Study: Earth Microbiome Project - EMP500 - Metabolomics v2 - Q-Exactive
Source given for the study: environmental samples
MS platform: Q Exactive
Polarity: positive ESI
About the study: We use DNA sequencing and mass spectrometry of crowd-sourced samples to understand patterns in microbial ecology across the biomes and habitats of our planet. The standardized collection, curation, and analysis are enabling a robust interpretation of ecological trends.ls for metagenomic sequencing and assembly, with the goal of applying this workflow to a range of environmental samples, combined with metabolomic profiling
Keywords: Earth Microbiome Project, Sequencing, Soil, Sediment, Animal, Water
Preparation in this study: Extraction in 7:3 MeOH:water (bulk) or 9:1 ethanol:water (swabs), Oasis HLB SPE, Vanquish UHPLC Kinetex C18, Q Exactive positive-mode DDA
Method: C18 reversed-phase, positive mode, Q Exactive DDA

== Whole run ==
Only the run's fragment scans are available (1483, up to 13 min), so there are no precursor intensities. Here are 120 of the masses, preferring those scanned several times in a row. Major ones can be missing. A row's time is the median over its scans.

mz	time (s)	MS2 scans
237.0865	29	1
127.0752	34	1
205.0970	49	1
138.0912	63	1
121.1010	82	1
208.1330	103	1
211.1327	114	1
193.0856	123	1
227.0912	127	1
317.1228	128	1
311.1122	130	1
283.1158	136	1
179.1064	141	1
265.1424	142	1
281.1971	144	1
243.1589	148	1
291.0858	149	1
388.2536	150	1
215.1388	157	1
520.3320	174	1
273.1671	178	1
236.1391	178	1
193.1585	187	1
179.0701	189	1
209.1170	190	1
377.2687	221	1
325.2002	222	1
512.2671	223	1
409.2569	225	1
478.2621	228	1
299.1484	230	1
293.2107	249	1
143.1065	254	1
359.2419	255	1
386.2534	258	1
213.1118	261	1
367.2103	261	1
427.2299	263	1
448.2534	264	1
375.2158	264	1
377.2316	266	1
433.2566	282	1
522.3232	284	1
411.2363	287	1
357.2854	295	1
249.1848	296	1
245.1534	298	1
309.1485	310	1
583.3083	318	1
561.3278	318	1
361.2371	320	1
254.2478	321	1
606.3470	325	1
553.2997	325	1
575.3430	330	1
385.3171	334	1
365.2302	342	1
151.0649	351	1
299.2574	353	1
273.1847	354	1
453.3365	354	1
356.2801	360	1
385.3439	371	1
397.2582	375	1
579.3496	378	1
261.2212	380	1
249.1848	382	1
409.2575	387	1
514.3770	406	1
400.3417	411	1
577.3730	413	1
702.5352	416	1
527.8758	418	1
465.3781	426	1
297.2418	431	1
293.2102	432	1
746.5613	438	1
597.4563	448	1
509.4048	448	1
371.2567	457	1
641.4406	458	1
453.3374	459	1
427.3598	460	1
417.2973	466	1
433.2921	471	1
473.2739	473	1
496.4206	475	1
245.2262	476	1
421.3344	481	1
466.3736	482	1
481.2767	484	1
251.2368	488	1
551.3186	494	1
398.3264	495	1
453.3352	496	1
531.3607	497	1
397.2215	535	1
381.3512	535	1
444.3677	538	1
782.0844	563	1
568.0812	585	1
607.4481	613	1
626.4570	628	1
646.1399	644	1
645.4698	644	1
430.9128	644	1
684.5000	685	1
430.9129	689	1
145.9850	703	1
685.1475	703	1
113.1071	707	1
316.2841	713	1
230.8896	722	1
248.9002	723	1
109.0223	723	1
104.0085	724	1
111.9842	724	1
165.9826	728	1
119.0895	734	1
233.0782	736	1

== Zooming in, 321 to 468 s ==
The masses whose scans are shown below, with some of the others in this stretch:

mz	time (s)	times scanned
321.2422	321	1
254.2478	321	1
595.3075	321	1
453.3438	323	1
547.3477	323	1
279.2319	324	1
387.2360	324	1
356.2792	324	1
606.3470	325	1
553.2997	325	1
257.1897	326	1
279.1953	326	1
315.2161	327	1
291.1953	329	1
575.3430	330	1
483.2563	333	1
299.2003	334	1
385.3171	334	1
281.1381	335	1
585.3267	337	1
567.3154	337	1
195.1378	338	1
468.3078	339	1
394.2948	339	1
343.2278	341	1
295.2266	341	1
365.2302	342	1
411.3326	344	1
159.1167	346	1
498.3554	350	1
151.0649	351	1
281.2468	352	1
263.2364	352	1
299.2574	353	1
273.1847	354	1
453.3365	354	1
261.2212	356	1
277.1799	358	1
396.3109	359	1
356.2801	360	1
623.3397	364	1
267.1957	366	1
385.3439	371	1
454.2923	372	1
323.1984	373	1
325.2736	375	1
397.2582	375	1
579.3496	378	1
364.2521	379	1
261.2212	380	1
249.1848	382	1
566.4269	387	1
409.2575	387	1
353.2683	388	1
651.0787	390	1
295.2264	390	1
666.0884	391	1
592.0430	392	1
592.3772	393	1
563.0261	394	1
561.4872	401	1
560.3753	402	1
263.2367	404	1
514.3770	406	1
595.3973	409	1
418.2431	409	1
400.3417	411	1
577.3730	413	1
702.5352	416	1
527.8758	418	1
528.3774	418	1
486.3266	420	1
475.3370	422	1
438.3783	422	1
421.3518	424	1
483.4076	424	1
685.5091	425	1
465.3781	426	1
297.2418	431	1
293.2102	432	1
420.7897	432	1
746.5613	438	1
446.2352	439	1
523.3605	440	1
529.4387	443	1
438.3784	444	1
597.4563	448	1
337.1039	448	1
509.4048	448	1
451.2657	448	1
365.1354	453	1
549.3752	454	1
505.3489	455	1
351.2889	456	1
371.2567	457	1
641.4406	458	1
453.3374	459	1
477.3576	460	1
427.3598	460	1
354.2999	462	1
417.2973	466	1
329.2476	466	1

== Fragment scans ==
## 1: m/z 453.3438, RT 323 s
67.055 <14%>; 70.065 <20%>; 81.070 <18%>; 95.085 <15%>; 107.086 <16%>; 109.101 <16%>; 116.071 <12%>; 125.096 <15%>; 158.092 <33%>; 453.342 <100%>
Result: Tentative composition C24H45N4O4+. Class: Carboxylic acids and derivatives. A better scan would help confirm this.

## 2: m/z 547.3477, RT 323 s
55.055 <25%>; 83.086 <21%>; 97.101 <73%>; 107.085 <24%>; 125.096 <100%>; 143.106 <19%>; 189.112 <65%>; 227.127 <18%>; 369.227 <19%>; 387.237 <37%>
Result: Assigned ions: 189.112 C9H17O4+, 125.096 C8H13O+, 97.101 C7H13+. Ion C28H51O10+, likely [M+H]+ of C28H50O10; structure open.

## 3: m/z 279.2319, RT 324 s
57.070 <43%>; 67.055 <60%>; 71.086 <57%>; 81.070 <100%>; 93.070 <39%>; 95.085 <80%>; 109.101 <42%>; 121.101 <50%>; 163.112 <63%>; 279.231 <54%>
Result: Fragments: 163.112 C11H15O+, 95.085 C7H11+, 81.070 C6H9+, 67.055 C5H7+. The ion is C18H31O2+. Class: Fatty Acyls.

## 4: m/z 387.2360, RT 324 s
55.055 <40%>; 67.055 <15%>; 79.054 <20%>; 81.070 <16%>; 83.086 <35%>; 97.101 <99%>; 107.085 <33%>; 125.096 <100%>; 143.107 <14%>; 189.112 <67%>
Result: Fragments: 189.112 C9H17O4+, 125.096 C8H13O+, 97.101 C7H13+. The ion is C20H35O7+.

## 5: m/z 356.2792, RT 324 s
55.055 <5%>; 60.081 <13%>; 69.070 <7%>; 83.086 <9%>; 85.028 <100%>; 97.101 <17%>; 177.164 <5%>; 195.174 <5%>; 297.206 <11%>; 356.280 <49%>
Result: acylcarnitine; CAR 13:1; C20H37NO4; [M+H]+. Double-bond position and branching are not determined.

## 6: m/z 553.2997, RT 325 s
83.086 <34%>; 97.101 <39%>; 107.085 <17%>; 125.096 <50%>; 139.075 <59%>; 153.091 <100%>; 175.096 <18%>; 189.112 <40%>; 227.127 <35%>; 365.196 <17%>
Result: Tentative composition C29H45O10+. This ion alone may not settle the call.

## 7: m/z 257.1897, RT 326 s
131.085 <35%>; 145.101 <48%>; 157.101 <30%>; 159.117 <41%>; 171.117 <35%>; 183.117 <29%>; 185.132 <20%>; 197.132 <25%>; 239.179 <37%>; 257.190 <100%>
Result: The ion is C18H25O+.

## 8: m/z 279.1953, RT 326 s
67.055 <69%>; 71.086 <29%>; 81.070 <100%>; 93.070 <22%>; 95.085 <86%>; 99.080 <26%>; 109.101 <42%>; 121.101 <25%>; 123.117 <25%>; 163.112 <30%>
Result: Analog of FA 18:3;O; mass difference -16.0313, -CH4. Formula C17H26O3, [M+H]+. The scaffold is a hypothesis.

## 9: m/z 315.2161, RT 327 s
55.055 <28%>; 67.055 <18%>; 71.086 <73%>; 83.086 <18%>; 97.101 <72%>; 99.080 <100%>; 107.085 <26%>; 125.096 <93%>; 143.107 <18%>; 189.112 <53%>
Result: Tentative composition C17H31O5+.

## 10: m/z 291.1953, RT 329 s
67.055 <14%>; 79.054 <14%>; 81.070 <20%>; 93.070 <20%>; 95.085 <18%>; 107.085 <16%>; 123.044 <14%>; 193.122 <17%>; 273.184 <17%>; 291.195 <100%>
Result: Assigned product ions: 93.070 C7H9+, 81.070 C6H9+. Level 3: related to FA 18:4, with +O -H2 (+13.9793 Da). Ion C18H27O3+, neutral C18H26O3. Reads as CH2 oxidized to a carbonyl. The formula is firmer than the structure.

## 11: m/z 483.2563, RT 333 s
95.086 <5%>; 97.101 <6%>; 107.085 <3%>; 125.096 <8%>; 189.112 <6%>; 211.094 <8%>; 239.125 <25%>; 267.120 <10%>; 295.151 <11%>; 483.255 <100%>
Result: Peaks explained: 295.151 C14H24NaO5+, 267.120 C12H20NaO5+, 239.125 C11H20NaO4+, 211.094 C9H16NaO4+. Tentative composition C23H40NaO9+.

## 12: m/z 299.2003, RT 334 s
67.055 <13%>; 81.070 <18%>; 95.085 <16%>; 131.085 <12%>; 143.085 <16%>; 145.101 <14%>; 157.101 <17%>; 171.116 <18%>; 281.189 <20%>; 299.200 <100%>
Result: The ion is C20H27O2+.

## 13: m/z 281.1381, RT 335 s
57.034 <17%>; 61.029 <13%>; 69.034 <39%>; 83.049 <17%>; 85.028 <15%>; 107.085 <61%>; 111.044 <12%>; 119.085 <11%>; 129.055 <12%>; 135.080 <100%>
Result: Fragment formulas: 135.080 C9H11O+, 107.085 C8H11+, 69.034 C4H5O+. The ion is C15H21O5+.
Chance of each structure for C15H22O6 [M+H-H2O]+: 27% Cc1ccc(C2OC(CO)C(O)C(C(O)CO)O2)cc1C; 9% Cc1ccc(C2OCC(O)C(C(O)C(O)CO)O2)cc1C; 7% Cc1ccc(C2OCC(O)C(C(O)C(O)CO)O2)c(C)c1; 57% not listed

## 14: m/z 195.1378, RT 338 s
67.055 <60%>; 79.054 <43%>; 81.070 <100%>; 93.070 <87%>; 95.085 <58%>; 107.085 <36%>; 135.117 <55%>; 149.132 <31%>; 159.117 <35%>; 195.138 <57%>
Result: The ion is C12H19O2+.

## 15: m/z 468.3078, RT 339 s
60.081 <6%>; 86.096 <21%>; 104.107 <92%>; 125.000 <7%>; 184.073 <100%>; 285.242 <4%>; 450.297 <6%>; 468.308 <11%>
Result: Level 3: LPC 14:0 | C22H46NO7P | [M+H]+. Branching and the place of the chain on the backbone are not determined.

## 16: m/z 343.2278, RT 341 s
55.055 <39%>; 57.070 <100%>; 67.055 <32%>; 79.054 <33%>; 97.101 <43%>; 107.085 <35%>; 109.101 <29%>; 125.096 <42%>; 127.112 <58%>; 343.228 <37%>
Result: The ion is C22H31O3+.

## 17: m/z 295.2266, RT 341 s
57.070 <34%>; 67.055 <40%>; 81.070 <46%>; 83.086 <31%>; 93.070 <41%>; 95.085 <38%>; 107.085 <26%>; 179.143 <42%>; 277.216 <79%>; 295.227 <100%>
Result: Ion C18H31O3+, likely [M+H]+ of C18H30O3; structure open.

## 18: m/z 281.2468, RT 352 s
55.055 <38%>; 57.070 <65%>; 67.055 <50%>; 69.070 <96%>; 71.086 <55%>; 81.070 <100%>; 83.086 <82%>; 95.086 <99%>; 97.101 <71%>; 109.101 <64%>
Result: Assigned ions: 95.086 C7H11+, 81.070 C6H9+, 69.070 C5H9+. The ion is C18H33O2+.

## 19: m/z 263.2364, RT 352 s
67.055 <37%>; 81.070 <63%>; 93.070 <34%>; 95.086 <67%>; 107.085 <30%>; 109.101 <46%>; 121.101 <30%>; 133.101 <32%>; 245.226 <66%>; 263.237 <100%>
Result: The ion is C18H31O+.

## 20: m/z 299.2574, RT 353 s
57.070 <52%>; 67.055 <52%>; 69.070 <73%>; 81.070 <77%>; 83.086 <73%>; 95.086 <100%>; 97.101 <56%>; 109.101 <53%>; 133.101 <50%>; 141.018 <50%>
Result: Peaks explained: 95.086 C7H11+, 81.070 C6H9+. The ion is C18H35O3+.
Chance of each structure for C18H34O3 [M+H]+: 5% FA 18:1+1O, CCCCCCCCC1OC1CCCCCCCC(=O)O; 95% not listed

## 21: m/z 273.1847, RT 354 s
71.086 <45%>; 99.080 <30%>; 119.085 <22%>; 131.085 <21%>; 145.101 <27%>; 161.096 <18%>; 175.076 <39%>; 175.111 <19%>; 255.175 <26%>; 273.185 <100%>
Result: Peaks explained: 255.175 C18H23O+, 175.076 C11H11O2+, 145.101 C11H13+, 119.085 C9H11+, 99.080 C6H11O+, 71.086 C5H11+. The ion is C18H25O2+.

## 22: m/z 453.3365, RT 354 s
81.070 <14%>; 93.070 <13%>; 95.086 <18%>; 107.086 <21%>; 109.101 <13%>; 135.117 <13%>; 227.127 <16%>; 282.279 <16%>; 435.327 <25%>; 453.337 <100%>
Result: The ion is C30H45O3+.

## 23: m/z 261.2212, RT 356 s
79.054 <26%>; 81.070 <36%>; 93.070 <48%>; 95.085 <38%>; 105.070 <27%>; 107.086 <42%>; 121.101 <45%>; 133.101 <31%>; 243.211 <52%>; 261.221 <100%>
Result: The ion is C18H29O+.

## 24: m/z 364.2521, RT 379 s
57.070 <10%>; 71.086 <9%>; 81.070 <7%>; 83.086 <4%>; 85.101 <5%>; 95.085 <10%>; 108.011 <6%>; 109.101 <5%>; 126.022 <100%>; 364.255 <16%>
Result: C18H37NO4S, seen as [M+H]+. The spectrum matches Tau-C16:0, C(CCCCCCCCCCC)CCCC(=O)NCCS(=O)(=O)O (MSI level 2). Chain, branch and double-bond positions are not determined. Class: Lipids and lipid-like molecules / Fatty Acyls.

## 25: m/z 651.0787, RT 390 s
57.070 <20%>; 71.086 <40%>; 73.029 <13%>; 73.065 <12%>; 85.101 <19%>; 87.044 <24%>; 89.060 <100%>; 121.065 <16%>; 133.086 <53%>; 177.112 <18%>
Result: By mass alone: 133.086 C6H13O3+, 89.060 C4H9O2+, 87.044 C4H7O2+, 71.086 C5H11+, 57.070 C4H9+. Commonly read as 133.086 (polyethylene glycol unit), 89.060 (polyethylene glycol unit), though other structures fit. No confident formula. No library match.

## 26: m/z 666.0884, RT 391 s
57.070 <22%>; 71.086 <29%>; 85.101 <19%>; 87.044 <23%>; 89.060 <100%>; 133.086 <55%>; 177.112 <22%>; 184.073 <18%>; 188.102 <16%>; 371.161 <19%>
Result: By mass alone: 133.086 C6H13O3+, 89.060 C4H9O2+, 87.044 C4H7O2+, 71.086 C5H11+, 57.070 C4H9+. Commonly read as 133.086 (polyethylene glycol unit), 89.060 (polyethylene glycol unit), though other structures fit. No confident formula. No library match.

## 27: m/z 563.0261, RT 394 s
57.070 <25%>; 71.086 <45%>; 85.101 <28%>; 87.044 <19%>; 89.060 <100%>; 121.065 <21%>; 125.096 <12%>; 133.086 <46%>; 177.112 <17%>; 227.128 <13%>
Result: By mass alone: 133.086 C6H13O3+, 89.060 C4H9O2+, 85.101 C6H13+, 71.086 C5H11+, 57.070 C4H9+. Commonly read as 133.086 (polyethylene glycol unit), 89.060 (polyethylene glycol unit), though other structures fit. No confident formula. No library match.

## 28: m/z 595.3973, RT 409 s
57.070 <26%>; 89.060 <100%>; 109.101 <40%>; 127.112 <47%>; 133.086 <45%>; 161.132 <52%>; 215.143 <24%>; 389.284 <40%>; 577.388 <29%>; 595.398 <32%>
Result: By mass alone: 161.132 C12H17+, 133.086 C6H13O3+, 127.112 C8H15O+, 109.101 C8H13+, 89.060 C4H9O2+. Commonly read as 133.086 (polyethylene glycol unit), 89.060 (polyethylene glycol unit), though other structures fit. No confident formula. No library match.

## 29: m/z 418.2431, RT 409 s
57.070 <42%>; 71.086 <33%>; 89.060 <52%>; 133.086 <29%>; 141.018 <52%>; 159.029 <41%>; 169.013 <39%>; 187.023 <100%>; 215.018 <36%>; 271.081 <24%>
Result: Ion C20H36NO8+, likely [M+NH4]+ of C20H32O8; structure open.

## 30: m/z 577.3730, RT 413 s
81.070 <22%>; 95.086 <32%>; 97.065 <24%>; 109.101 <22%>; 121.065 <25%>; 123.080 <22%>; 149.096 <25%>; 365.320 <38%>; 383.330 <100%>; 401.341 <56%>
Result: Precursor loses C6H8O6 to 401.341. Fragments: 401.341 C27H45O2+, 383.330 C27H43O+, 365.320 C27H41+, 95.086 C7H11+. Tentative composition C33H53O8+.
Chance of each structure for C33H52O8 [M+H]+: 18% 1-Hydroxyvitamin D3 3-glucopyranoside, C=C1C(=CC=C2CCCC3(C)C2CCC3C(C)CCCC(C)C)CC(OC2OC(C(=O)O)C(O)C(O)C2O)CC1O; 82% not listed

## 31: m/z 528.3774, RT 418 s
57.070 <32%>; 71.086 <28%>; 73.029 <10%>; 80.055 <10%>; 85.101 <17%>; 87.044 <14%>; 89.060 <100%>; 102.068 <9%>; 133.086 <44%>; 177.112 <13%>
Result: By mass alone: 133.086 C6H13O3+, 89.060 C4H9O2+, 85.101 C6H13+, 71.086 C5H11+, 57.070 C4H9+. Commonly read as 133.086 (polyethylene glycol unit), 89.060 (polyethylene glycol unit), though other structures fit. No confident formula. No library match.

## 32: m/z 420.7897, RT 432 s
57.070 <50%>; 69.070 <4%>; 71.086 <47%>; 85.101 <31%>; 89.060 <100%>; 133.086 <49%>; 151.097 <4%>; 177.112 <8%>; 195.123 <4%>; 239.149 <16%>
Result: By mass alone: 133.086 C6H13O3+, 89.060 C4H9O2+, 85.101 C6H13+, 71.086 C5H11+, 57.070 C4H9+. Commonly read as 133.086 (polyethylene glycol unit), 89.060 (polyethylene glycol unit), though other structures fit. No confident formula. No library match.

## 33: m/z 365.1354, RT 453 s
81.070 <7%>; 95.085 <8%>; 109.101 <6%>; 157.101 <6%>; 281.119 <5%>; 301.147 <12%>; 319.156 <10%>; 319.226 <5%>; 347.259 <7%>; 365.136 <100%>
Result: Ion C20H22NaO5+, likely [M+Na]+ of C20H22O5; structure open.

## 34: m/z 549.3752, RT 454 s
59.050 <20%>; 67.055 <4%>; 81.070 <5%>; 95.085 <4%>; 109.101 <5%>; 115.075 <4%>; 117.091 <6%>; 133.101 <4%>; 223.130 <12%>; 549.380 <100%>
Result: By mass alone: 117.091 C6H13O2+, 109.101 C8H13+, 81.070 C6H9+, 67.055 C5H7+, 59.050 C3H7O+. Formula candidates: C30H54NaO7+ 0.17. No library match.

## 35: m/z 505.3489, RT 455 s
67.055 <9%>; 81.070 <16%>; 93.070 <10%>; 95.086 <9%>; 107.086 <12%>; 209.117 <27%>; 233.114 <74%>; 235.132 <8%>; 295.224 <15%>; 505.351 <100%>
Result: By mass alone: 107.086 C8H11+, 95.086 C7H11+, 93.070 C7H9+, 81.070 C6H9+, 67.055 C5H7+. No confident formula. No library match.

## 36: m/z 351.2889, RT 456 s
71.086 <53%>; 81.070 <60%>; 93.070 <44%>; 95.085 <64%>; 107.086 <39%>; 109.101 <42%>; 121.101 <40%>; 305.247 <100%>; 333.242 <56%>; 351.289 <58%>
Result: Precursor loses C2H6O to 305.247. By mass alone: 109.101 C8H13+, 95.085 C7H11+, 93.070 C7H9+, 81.070 C6H9+, 71.086 C5H11+. No confident formula. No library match.

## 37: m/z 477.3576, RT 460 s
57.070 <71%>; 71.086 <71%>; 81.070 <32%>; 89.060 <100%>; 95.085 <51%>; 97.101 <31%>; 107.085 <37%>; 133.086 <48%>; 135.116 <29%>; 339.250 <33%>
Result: By mass alone: 133.086 C6H13O3+, 95.085 C7H11+, 89.060 C4H9O2+, 71.086 C5H11+, 57.070 C4H9+. Commonly read as 133.086 (polyethylene glycol unit), 89.060 (polyethylene glycol unit), though other structures fit. No confident formula. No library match.

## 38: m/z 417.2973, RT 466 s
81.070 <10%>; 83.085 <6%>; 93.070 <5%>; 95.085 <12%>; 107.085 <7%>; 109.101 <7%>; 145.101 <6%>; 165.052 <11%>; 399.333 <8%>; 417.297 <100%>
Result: Fragment formulas: 165.052 C7H10NaO3+, 95.085 C7H11+. Ion C24H42NaO4+, likely [M+Na]+ of C24H42O4; structure open.

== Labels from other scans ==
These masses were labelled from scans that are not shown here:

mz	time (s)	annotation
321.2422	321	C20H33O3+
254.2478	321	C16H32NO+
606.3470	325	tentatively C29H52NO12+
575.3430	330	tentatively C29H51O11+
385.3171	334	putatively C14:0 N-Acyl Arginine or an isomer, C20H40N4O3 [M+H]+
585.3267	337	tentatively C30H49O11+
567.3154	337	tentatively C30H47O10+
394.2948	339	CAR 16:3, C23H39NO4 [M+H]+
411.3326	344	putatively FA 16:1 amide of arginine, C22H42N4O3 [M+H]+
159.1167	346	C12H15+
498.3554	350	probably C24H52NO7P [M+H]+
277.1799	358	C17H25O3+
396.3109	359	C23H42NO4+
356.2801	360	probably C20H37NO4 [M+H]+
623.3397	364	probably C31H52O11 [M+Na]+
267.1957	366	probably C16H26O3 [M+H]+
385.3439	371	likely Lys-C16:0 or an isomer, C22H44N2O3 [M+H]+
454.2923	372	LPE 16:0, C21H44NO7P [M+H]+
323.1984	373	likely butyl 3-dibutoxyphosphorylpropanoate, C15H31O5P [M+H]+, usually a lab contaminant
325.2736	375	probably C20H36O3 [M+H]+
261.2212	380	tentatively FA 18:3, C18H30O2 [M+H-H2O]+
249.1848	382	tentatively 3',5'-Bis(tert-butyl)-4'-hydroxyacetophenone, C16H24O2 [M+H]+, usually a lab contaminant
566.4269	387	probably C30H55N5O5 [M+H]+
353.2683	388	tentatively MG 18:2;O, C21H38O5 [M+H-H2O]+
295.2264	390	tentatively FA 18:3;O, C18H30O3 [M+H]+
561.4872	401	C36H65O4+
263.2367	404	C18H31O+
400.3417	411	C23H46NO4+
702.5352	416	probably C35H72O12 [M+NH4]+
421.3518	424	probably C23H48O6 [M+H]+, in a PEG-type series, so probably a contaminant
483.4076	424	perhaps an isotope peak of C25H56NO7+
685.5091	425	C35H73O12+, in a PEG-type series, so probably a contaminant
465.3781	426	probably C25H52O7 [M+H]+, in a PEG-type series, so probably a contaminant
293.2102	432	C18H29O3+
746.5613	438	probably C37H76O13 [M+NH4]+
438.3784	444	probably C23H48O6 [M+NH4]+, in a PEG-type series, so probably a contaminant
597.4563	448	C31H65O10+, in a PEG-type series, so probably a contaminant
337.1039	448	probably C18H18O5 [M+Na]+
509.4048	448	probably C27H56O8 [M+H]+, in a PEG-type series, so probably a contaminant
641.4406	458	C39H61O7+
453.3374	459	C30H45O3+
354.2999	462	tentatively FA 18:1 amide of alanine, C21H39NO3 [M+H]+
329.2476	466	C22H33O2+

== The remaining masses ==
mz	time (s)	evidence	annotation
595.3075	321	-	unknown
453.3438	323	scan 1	tentatively C24H45N4O4+
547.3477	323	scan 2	probably C28H50O10 [M+H]+
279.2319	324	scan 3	C18H31O2+
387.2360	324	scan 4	C20H35O7+
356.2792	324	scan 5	CAR 13:1, C20H37NO4 [M+H]+
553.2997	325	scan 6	tentatively C29H45O10+
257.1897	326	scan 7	C18H25O+
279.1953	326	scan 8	probably C17H26O3 [M+H]+
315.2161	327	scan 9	tentatively C17H31O5+
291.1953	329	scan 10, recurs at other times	C18H27O3+ (perhaps background, or a peak's tail)
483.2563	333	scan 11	tentatively C23H40NaO9+
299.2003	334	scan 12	C20H27O2+
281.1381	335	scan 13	C15H21O5+
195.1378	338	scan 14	C12H19O2+
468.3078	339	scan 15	LPC 14:0, C22H46NO7P [M+H]+
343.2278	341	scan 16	C22H31O3+
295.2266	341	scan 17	probably C18H30O3 [M+H]+
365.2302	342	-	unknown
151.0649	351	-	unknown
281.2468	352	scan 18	C18H33O2+
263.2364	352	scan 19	C18H31O+
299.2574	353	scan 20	C18H35O3+
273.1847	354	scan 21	C18H25O2+
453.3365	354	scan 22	C30H45O3+
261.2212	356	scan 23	C18H29O+
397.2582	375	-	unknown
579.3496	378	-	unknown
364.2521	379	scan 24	putatively Tau-C16:0 or an isomer, C18H37NO4S [M+H]+
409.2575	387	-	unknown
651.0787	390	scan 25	unknown
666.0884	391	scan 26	unknown
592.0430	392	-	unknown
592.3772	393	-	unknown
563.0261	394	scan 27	unknown
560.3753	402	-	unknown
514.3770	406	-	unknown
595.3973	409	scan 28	unknown
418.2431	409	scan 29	probably C20H32O8 [M+NH4]+
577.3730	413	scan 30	tentatively C33H53O8+
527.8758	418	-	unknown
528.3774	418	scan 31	unknown
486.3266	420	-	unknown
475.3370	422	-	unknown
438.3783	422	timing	probably [M+NH4]+ of the molecule that gives 421.3518 (C23H48O6), in a PEG-type series, so probably a contaminant
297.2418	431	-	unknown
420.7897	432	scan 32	unknown
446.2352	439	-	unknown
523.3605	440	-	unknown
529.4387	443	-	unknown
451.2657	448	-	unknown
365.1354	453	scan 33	probably C20H22O5 [M+Na]+
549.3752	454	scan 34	unknown
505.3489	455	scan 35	unknown
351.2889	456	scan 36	unknown
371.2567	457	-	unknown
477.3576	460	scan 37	unknown
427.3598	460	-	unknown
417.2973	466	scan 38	probably C24H42O4 [M+Na]+

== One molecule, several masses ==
- At 424 s, 2 masses probably come from one molecule, C23H48O6, in a PEG-type series, so probably a contaminant: 421.3518 [M+H]+ and 438.3783 [M+NH4]+.